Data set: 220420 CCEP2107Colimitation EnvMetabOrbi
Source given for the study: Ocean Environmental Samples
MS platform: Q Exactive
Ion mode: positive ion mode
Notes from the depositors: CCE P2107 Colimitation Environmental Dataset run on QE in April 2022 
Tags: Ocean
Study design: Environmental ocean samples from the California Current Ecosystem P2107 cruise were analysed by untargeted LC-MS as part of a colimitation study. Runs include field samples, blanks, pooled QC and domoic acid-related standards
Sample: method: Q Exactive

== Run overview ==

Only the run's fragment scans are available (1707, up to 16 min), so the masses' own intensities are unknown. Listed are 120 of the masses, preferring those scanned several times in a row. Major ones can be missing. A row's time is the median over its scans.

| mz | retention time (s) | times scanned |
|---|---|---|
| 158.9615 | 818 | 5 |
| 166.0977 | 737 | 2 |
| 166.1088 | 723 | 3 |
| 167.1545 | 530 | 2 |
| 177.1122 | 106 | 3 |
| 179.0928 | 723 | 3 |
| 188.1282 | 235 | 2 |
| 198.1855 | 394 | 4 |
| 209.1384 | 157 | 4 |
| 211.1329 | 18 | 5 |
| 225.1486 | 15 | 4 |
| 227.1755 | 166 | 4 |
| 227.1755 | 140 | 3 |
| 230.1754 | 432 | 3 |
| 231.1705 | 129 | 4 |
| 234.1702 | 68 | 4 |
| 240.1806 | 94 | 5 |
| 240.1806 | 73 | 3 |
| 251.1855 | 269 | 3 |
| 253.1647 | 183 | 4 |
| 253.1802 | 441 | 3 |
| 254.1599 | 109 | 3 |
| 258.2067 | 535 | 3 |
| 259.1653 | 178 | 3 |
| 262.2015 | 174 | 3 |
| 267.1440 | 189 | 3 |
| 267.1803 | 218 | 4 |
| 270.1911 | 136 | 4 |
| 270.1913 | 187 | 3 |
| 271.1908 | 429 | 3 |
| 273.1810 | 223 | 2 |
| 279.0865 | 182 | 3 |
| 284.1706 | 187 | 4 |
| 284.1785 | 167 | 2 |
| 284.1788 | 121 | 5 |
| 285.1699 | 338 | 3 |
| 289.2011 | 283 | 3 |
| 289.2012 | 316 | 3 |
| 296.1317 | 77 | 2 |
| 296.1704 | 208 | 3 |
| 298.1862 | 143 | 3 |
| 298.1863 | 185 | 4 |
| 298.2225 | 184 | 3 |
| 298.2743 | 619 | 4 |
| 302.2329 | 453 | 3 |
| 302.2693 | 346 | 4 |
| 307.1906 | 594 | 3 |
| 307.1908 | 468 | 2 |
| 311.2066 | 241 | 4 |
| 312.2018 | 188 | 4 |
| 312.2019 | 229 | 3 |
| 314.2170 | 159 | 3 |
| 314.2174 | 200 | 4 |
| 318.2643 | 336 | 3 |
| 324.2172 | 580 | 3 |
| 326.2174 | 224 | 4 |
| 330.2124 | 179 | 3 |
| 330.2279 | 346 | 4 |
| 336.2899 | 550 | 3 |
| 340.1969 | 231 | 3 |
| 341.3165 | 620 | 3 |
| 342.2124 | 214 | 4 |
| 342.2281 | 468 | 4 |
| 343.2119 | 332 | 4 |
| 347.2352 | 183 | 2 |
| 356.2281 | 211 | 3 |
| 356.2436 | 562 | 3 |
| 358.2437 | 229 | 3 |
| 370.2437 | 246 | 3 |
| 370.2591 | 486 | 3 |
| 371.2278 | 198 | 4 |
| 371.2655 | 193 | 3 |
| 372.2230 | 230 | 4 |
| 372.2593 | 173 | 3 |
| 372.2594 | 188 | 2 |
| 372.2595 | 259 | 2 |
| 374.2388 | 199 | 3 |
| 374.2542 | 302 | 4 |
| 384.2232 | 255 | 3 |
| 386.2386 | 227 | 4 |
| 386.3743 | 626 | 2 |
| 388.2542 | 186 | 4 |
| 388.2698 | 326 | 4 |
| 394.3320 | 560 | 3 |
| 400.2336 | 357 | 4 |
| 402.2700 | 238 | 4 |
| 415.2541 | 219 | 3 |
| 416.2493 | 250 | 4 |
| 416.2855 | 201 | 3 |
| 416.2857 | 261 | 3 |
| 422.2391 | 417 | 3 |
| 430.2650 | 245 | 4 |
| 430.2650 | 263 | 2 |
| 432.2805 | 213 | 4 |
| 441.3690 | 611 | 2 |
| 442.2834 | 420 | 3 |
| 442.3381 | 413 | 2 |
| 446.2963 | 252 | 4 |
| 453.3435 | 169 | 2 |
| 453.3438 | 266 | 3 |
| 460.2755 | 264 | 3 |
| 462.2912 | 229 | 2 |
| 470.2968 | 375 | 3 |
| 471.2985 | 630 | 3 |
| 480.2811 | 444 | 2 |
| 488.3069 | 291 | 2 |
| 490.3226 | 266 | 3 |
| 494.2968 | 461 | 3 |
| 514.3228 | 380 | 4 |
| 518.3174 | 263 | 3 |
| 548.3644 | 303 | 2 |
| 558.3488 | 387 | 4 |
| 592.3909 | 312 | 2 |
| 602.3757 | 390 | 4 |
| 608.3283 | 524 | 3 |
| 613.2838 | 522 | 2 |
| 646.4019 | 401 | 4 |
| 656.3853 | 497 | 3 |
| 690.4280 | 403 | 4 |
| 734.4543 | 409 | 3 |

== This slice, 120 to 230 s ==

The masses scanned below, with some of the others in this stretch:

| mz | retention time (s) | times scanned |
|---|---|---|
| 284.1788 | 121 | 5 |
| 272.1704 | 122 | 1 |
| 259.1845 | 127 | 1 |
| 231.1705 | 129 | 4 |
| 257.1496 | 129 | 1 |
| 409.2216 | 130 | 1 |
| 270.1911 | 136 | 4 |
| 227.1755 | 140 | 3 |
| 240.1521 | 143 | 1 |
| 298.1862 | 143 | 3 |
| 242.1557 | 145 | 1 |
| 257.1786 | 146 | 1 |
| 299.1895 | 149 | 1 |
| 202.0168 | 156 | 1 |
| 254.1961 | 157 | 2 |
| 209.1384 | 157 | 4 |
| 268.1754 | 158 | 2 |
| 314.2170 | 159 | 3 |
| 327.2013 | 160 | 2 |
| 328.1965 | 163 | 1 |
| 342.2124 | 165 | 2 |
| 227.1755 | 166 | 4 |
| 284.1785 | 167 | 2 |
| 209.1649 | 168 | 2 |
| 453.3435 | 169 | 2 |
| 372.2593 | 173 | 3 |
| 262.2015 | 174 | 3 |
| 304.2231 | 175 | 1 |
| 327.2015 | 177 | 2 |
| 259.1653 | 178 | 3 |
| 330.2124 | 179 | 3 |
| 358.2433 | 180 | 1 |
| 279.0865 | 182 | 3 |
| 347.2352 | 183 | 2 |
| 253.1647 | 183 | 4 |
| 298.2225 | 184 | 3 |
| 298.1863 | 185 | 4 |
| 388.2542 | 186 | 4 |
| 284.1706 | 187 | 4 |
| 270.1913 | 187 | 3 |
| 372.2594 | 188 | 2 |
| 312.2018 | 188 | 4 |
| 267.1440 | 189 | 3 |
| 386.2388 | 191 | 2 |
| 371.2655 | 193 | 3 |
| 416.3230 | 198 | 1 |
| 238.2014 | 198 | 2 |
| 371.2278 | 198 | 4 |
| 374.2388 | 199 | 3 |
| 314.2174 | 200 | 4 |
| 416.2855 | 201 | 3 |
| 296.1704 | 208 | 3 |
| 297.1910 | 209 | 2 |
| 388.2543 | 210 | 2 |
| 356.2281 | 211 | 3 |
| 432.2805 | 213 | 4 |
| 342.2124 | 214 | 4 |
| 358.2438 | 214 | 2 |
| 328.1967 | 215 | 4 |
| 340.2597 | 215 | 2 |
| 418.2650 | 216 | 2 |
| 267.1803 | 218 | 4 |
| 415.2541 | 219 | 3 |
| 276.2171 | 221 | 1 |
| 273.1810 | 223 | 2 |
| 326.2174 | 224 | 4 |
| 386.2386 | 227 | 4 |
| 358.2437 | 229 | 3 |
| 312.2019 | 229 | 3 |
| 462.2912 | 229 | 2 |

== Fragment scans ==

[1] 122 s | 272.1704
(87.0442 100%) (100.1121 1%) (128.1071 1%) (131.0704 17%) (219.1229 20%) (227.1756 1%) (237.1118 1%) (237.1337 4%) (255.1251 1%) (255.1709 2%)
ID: C10H26NO7+; most likely C10H22O7 as [M+NH4]+. No structure assigned. Estimated probability 0.83.
Assigned peaks:
- 237.1337: C10H21O6+ (H2O + NH3 lost)
- 219.1229: C10H19O5+ (2 H2O + NH3 lost)
- 131.0704: C6H11O3+
- 87.0442: C4H7O2+

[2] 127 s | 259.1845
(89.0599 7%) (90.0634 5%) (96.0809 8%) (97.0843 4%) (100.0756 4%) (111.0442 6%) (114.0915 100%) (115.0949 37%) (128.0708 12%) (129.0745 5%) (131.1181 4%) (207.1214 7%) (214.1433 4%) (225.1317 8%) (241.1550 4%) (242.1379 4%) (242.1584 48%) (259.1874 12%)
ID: Tentative composition C12H24N3O3+. The selected precursor is its M+1 isotope peak. Estimated probability 0.52.

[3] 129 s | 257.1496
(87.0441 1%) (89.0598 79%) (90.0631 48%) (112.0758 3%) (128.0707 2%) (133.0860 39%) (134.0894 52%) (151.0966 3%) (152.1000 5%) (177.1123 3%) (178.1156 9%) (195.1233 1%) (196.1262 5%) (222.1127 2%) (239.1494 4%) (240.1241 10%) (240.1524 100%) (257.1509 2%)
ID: Ion formula C12H21N2O4+; adduct and structure open. This ion alone may not settle the call. Some main peaks are unassigned, so the spectrum may be mixed.

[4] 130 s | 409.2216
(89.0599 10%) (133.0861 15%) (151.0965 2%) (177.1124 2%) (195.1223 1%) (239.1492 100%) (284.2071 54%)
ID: Small ions: 89.0599 C4H9O2+. No confident formula. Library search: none.

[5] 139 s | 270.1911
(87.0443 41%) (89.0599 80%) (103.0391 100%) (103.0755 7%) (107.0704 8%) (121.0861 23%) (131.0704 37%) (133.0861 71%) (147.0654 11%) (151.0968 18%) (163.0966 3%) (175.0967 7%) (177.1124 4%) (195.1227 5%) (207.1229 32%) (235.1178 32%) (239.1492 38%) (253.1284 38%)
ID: Precursor loses CH5N to 239.1492. Small ions: 151.0968 C6H15O4+, 121.0861 C5H13O3+, 107.0704 C4H11O3+. No confident formula. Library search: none.

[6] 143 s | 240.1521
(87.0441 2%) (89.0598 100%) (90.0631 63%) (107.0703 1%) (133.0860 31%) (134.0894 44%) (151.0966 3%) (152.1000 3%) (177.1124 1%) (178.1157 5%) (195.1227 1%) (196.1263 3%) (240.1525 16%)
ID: No confident formula. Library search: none.

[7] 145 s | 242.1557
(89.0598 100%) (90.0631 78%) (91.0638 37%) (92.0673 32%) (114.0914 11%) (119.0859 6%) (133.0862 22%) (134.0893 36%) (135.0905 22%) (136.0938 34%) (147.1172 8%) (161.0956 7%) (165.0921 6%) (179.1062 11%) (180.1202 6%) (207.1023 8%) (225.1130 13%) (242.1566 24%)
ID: Small ions: 147.1172 C11H15+, 119.0859 C9H11+, 114.0914 C6H12NO+. No confident formula. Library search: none.

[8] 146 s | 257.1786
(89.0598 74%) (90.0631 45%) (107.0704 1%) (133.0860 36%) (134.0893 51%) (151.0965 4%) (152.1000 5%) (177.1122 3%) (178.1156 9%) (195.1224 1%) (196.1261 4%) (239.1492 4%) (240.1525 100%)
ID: Precursor loses NH3 to 240.1525. No confident formula. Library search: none.

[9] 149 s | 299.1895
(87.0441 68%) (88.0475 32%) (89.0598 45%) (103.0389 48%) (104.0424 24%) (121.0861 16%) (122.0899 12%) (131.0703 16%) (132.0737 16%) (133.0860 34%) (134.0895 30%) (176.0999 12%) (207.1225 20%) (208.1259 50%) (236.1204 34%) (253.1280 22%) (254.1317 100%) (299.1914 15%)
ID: Ion formula C12H28NO7+; adduct and structure open. The selected precursor is its M+1 isotope peak.

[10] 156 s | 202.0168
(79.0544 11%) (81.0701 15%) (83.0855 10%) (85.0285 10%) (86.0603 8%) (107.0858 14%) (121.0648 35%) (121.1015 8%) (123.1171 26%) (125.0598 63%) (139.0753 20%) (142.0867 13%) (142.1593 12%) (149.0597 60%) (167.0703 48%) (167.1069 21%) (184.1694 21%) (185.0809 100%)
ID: Small ions: 85.0285 C4H5O2+, 79.0544 C6H7+. No confident formula. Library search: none.

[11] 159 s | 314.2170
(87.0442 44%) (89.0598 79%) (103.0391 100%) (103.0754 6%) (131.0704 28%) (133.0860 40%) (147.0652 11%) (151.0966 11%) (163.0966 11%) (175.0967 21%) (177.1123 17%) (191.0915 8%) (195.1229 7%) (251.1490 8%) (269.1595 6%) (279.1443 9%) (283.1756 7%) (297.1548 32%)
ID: Tentative composition C13H32NO7+. Estimated probability 0.59.
Assigned peaks:
- 283.1756: C12H27O7+ (CH5N lost)
- 269.1595: C11H25O7+ (C2H7N lost)
- 251.1490: C11H23O6+
- 195.1229: C8H19O5+
- 163.0966: C7H15O4+
- 151.0966: C6H15O4+
- 147.0652: C6H11O4+
- 131.0704: C6H11O3+
- 103.0754: C5H11O2+
- 103.0391: C4H7O3+
- 89.0598: C4H9O2+
- 87.0442: C4H7O2+

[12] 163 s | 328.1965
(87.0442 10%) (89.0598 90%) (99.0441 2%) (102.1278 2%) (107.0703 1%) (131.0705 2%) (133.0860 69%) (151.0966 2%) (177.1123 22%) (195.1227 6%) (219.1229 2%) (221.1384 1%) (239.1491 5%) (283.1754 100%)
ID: [M+NH4]+ of C13H26O8, probably O=COCCOCCOCCOCCOCCOCCO. Estimated probability 0.73.
Assigned peaks:
- 283.1754: C12H27O7+ (CH3NO lost)
- 239.1491: C10H23O6+ (C3H7NO2 lost)
- 195.1227: C8H19O5+
- 177.1123: C8H17O4+ (*CCOCCOCCOCCO)
- 89.0598: C4H9O2+ (*CCOCCO)
- 87.0442: C4H7O2+
Possible structures for C13H26O8 [M+NH4]+ (probability):
- O=COCCOCCOCCOCCOCCOCCO 73%
- none of these 27%

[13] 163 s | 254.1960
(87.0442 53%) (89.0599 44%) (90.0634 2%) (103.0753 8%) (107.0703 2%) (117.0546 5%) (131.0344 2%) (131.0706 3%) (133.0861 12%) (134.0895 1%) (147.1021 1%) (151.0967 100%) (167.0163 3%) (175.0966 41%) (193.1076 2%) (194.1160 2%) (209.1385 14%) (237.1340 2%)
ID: C11H28NO5+; most likely C11H24O5 as [M+NH4]+. No structure assigned. Estimated probability 0.76.
Assigned peaks:
- 209.1385: C9H21O5+ (C2H7N lost)
- 151.0967: C6H15O4+
- 117.0546: C5H9O3+
- 103.0753: C5H11O2+
- 89.0599: C4H9O2+
- 87.0442: C4H7O2+

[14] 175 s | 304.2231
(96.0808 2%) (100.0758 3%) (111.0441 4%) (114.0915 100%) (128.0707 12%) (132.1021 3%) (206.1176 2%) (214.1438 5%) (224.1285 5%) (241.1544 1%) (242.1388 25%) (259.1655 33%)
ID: Tentative composition C14H30N3O4+. Estimated probability 0.54.
Assigned peaks:
- 259.1655: C12H23N2O4+ (C2H7N lost)
- 214.1438: C11H20NO3+ (C3H10N2O lost)
- 128.0707: C6H10NO2+
- 114.0915: C6H12NO+

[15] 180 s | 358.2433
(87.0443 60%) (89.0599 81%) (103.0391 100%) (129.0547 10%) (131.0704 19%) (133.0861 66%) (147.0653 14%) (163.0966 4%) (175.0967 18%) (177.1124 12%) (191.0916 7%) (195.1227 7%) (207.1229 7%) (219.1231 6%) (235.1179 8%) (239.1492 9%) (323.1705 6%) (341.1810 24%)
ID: Tentative composition C15H36NO8+. Estimated probability 0.61.
Assigned peaks:
- 239.1492: C10H23O6+
- 195.1227: C8H19O5+
- 191.0916: C8H15O5+
- 177.1124: C8H17O4+
- 175.0967: C8H15O4+
- 163.0966: C7H15O4+
- 147.0653: C6H11O4+
- 131.0704: C6H11O3+
- 129.0547: C6H9O3+
- 103.0391: C4H7O3+
- 89.0599: C4H9O2+
- 87.0443: C4H7O2+

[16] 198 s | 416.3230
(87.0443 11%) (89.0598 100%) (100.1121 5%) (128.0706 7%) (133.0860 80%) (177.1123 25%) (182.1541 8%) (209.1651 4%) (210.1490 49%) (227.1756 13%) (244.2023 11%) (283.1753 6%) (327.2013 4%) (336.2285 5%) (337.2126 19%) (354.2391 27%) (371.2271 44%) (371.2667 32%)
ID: Small ions: 128.0706 C6H10NO2+, 89.0598 C4H9O2+, 87.0443 C4H7O2+. Possible markers: 89.0598 (polyethylene glycol unit). No confident formula. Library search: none.

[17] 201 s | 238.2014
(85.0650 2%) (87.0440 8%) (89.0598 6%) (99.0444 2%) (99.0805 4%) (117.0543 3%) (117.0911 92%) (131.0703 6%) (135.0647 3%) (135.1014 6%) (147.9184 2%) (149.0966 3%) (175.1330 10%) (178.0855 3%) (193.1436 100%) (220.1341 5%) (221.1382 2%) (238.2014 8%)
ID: Tentative composition C11H28NO4+. Estimated probability 0.67. Class: Organooxygen compounds.
Assigned peaks:
- 238.2014: C11H28NO4+ precursor
- 193.1436: C9H21O4+ (C2H7N lost)
- 175.1330: C9H19O3+
- 135.1014: C6H15O3+
- 117.0911: C6H13O2+
- 89.0598: C4H9O2+
- 87.0440: C4H7O2+
Possible structures for C11H24O4 [M+NH4]+ (probability):
- 1-[1-(1-ethoxypropan-2-yloxy)propan-2-yloxy]propan-2-ol, CCOCC(C)OCC(C)OCC(C)O 12%
- 3-[3-(3-ethoxypropoxy)propoxy]propan-1-ol, CCOCCCOCCCOCCCO 5%
- none of these 83%

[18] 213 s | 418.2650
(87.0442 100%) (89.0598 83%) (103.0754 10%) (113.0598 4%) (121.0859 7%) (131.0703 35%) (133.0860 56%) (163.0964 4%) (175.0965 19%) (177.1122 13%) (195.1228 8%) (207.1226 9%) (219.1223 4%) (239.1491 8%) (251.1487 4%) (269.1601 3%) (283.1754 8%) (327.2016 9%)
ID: C17H40NO10+; most likely C17H36O10 as [M+NH4]+. No structure assigned. Estimated probability 0.93.
Assigned peaks:
- 327.2016: C14H31O8+ (C3H9NO2 lost)
- 283.1754: C12H27O7+
- 239.1491: C10H23O6+
- 207.1226: C9H19O5+
- 195.1228: C8H19O5+
- 177.1122: C8H17O4+
- 175.0965: C8H15O4+
- 163.0964: C7H15O4+
- 131.0703: C6H11O3+
- 121.0859: C5H13O3+
- 103.0754: C5H11O2+
- 89.0598: C4H9O2+
- 87.0442: C4H7O2+

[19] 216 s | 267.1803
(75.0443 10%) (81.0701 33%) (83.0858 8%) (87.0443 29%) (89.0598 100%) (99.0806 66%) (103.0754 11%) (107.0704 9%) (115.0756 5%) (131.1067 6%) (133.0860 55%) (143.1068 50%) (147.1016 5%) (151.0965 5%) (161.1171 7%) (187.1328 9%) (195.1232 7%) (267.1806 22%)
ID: C12H27O6+; most likely C12H26O6 as [M+H]+. No structure assigned. Estimated probability 0.97. Class: Organooxygen compounds.
Assigned peaks:
- 267.1806: C12H27O6+ precursor
- 195.1232: C8H19O5+ (C4H8O lost)
- 187.1328: C10H19O3+
- 161.1171: C8H17O3+
- 151.0965: C6H15O4+
- 147.1016: C7H15O3+
- 143.1068: C8H15O2+
- 131.1067: C7H15O2+
- 115.0756: C6H11O2+
- 107.0704: C4H11O3+
- 103.0754: C5H11O2+
- 99.0806: C6H11O+
- 89.0598: C4H9O2+
- 87.0443: C4H7O2+
- 83.0858: C6H11+
- 81.0701: C6H9+
- 75.0443: C3H7O2+
Possible structures for C12H26O6 [M+H]+ (probability):
- CCC(CO)(COCCO)COCCOCCO (in silico) 9%
- 2-[2,2-bis(2-hydroxyethoxymethyl)butoxy]ethanol, CCC(COCCO)(COCCO)COCCO 3%
- none of these 88%

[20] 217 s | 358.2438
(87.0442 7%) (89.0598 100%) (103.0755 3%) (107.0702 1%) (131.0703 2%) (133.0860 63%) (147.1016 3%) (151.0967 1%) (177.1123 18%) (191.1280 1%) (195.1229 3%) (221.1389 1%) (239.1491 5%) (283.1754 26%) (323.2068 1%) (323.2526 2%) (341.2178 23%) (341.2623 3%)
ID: C15H36NO8+; most likely C15H32O8 as [M+NH4]+. No structure assigned. Estimated probability 0.99.
Assigned peaks:
- 341.2178: C15H33O8+ (NH3 lost)
- 283.1754: C12H27O7+ (C3H9NO lost)
- 239.1491: C10H23O6+
- 177.1123: C8H17O4+
- 89.0598: C4H9O2+
- 87.0442: C4H7O2+

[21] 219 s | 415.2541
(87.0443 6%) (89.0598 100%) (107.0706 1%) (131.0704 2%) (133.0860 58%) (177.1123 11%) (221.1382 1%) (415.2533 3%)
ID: Tentative: Nonaethylene glycol (C18H38O10, [M+H]+), OCCOCCOCCOCCOCCOCCOCCOCCOCCO, or a close isomer.
Assigned peaks:
- 415.2533: C18H39O10+ precursor
- 221.1382: C10H21O5+
- 177.1123: C8H17O4+
- 131.0704: C6H11O3+
- 107.0706: C4H11O3+
- 89.0598: C4H9O2+
- 87.0443: C4H7O2+

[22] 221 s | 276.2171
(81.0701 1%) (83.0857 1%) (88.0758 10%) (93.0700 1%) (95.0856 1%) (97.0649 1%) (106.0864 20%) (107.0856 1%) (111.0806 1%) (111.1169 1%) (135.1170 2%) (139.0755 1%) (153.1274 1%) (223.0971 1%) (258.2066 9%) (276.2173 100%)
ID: C14H30NO4+; most likely C14H29NO4 as [M+H]+. No structure assigned. Estimated probability 0.95.
Assigned peaks:
- 276.2173: C14H30NO4+ precursor
- 258.2066: C14H28NO3+ (H2O lost)
- 135.1170: C10H15+
- 111.0806: C7H11O+
- 107.0856: C8H11+
- 106.0864: C4H12NO2+
- 97.0649: C6H9O+
- 95.0856: C7H11+
- 93.0700: C7H9+
- 88.0758: C4H10NO+
- 81.0701: C6H9+

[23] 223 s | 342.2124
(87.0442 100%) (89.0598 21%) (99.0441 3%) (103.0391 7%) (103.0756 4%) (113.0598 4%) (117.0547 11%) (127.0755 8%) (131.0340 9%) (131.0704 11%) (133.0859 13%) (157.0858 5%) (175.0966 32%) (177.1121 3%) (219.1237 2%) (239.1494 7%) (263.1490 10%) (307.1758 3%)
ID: C14H32NO8+; most likely C14H28O8 as [M+NH4]+. No structure assigned. Estimated probability 0.98.
Assigned peaks:
- 263.1490: C12H23O6+
- 239.1494: C10H23O6+
- 175.0966: C8H15O4+
- 157.0858: C8H13O3+
- 131.0704: C6H11O3+
- 131.0340: C5H7O4+
- 127.0755: C7H11O2+
- 117.0547: C5H9O3+
- 103.0391: C4H7O3+
- 89.0598: C4H9O2+
- 87.0442: C4H7O2+
Possible structures for C14H28O8 [M+NH4]+ (probability):
- formylmethyl hexaethylene glycol, O=CCOCCOCCOCCOCCOCCOCCO 20%
- O=C(O)CCCOCCOCCOCCOCCOCCO (in silico) 4%
- 1,4,7,10,13,16-hexaoxacycloicosane-18,19-diol, OC1COCCOCCOCCOCCOCCOCC1O 4%
- none of these 72%

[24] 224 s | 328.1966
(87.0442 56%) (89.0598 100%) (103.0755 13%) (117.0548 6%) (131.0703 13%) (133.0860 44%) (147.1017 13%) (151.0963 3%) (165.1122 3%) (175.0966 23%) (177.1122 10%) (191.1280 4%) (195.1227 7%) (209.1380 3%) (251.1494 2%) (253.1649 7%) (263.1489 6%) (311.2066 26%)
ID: C13H30NO8+; most likely C13H26O8 as [M+NH4]+. No structure assigned. Estimated probability 0.93.
Assigned peaks:
- 263.1489: C12H23O6+
- 253.1649: C11H25O6+ (C2H5NO2 lost)
- 195.1227: C8H19O5+
- 191.1280: C9H19O4+
- 177.1122: C8H17O4+
- 175.0966: C8H15O4+
- 147.1017: C7H15O3+
- 131.0703: C6H11O3+
- 117.0548: C5H9O3+
- 103.0755: C5H11O2+
- 89.0598: C4H9O2+
- 87.0442: C4H7O2+

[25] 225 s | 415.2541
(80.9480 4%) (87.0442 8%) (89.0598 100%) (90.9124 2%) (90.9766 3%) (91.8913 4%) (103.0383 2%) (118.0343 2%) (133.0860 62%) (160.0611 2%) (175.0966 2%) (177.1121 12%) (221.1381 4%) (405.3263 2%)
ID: Tentative: Nonaethylene glycol (C18H38O10, [M+H]+), OCCOCCOCCOCCOCCOCCOCCOCCOCCO, or a close isomer.
Assigned peaks:
- 221.1381: C10H21O5+
- 177.1121: C8H17O4+
- 175.0966: C8H15O4+
- 89.0598: C4H9O2+
- 87.0442: C4H7O2+

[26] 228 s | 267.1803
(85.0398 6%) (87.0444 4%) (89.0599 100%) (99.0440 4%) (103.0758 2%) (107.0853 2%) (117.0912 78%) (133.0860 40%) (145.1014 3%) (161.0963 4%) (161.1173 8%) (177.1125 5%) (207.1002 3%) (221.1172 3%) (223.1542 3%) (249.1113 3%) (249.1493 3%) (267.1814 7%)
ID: C12H27O6+; most likely C12H26O6 as [M+H]+. No structure assigned. Estimated probability 0.97.
Assigned peaks:
- 267.1814: C12H27O6+ precursor
- 177.1125: C8H17O4+ (C4H10O2 lost)
- 161.1173: C8H17O3+
- 117.0912: C6H13O2+
- 99.0440: C5H7O2+
- 89.0599: C4H9O2+
Possible structures for C12H26O6 [M+H]+ (probability):
- 3,6,9,12,15-Pentaoxaheptadecan-1-ol, CCOCCOCCOCCOCCOCCO 35%
- none of these 65%

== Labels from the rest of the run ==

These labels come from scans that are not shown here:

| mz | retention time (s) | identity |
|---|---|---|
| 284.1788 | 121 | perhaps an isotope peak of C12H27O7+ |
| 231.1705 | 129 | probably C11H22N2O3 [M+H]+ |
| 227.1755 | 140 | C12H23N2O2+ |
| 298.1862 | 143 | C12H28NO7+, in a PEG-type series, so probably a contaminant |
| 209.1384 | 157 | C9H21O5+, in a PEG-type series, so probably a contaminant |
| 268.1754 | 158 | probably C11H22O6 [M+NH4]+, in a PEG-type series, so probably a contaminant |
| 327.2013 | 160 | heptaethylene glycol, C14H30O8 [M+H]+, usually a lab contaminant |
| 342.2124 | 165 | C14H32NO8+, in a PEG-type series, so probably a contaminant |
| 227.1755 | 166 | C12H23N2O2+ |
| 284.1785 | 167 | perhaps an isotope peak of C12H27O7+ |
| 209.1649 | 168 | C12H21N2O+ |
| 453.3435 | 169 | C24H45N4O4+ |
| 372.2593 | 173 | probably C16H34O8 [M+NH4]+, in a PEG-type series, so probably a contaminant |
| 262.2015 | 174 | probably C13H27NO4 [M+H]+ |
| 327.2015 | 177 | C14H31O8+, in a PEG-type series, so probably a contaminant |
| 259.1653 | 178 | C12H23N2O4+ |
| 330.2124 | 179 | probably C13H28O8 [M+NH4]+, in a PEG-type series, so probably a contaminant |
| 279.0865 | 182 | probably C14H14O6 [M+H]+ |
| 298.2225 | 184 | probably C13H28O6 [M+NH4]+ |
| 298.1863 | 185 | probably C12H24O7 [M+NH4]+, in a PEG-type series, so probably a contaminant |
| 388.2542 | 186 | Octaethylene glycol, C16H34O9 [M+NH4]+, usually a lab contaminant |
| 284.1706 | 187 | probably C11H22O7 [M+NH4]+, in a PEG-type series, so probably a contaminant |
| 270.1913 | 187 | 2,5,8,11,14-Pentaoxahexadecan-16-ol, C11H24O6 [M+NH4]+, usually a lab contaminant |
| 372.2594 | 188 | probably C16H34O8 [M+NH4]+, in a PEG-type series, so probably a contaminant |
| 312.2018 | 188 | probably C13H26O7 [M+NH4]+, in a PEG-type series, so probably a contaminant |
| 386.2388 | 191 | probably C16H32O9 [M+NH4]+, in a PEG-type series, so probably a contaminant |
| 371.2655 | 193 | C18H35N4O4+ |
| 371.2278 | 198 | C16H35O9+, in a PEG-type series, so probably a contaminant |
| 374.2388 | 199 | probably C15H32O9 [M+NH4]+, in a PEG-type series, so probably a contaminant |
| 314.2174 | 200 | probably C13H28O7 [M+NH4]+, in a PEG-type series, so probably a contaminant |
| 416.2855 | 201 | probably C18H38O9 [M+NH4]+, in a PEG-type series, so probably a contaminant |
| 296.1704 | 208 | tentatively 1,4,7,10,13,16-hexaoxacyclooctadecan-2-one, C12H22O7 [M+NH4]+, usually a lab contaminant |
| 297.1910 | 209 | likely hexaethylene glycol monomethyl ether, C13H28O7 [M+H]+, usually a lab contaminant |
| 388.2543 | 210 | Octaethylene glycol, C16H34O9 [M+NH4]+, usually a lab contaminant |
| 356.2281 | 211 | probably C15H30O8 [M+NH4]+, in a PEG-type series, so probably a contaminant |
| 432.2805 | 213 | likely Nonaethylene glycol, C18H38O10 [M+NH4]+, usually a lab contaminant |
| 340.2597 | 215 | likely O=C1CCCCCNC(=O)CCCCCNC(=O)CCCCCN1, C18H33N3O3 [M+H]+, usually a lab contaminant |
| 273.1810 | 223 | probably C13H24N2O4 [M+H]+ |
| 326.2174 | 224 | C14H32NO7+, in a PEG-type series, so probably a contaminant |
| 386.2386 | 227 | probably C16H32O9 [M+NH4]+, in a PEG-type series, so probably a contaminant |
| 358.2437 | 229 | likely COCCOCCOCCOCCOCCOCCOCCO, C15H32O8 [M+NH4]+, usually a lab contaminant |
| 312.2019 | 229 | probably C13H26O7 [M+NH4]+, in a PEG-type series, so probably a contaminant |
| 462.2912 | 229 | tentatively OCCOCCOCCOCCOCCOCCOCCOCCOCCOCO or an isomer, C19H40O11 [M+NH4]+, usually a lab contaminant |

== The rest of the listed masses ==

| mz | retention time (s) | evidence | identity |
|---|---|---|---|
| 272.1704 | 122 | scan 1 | probably C10H22O7 [M+NH4]+ |
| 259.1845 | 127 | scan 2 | perhaps an isotope peak of C12H24N3O3+ |
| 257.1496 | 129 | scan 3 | probably C12H21N2O4+ (the spectrum may be mixed) |
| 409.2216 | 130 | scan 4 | unassigned |
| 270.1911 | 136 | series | probably a PEG-type polymer or detergent, in a series with steps of C2H4O |
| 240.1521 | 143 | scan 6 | unassigned |
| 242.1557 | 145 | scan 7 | unassigned |
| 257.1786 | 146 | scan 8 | unassigned |
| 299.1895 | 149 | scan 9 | perhaps an isotope peak of C12H28NO7+ |
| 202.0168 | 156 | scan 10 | unassigned |
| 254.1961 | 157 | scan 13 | probably C11H24O5 [M+NH4]+ |
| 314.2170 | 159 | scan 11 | tentatively C13H32NO7+, in a PEG-type series, so probably a contaminant |
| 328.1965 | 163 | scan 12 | likely O=COCCOCCOCCOCCOCCOCCO, C13H26O8 [M+NH4]+, usually a lab contaminant |
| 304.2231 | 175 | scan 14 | tentatively C14H30N3O4+ |
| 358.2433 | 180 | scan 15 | tentatively C15H36NO8+, in a PEG-type series, so probably a contaminant |
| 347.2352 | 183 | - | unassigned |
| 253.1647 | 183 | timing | probably [M+H]+ of the molecule that gives 270.1913 (2,5,8,11,14-Pentaoxahexadecan-16-ol), usually a lab contaminant |
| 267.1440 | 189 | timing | probably [M+H]+ of the molecule that gives 284.1706 (C11H22O7), in a PEG-type series, so probably a contaminant |
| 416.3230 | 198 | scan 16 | unassigned |
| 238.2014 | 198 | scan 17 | tentatively C11H28NO4+ |
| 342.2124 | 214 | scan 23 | probably C14H28O8 [M+NH4]+, in a PEG-type series, so probably a contaminant |
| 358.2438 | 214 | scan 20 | probably C15H32O8 [M+NH4]+, in a PEG-type series, so probably a contaminant |
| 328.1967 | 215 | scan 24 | probably C13H26O8 [M+NH4]+ |
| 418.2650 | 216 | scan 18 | probably C17H36O10 [M+NH4]+, in a PEG-type series, so probably a contaminant |
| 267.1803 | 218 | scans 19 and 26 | probably C12H26O6 [M+H]+, in a PEG-type series, so probably a contaminant |
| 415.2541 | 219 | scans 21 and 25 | tentatively Nonaethylene glycol or an isomer, C18H38O10 [M+H]+, usually a lab contaminant |
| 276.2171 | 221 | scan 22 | probably C14H29NO4 [M+H]+ |

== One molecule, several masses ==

- At 187 s, 2 masses probably come from one molecule, C11H22O7, in a PEG-type series, so probably a contaminant: 284.1706 [M+NH4]+ and 267.1440 [M+H]+.
- At 187 s, 2 masses probably come from one molecule, 2,5,8,11,14-Pentaoxahexadecan-16-ol (C11H24O6), usually a lab contaminant: 270.1913 [M+NH4]+ and 253.1647 [M+H]+.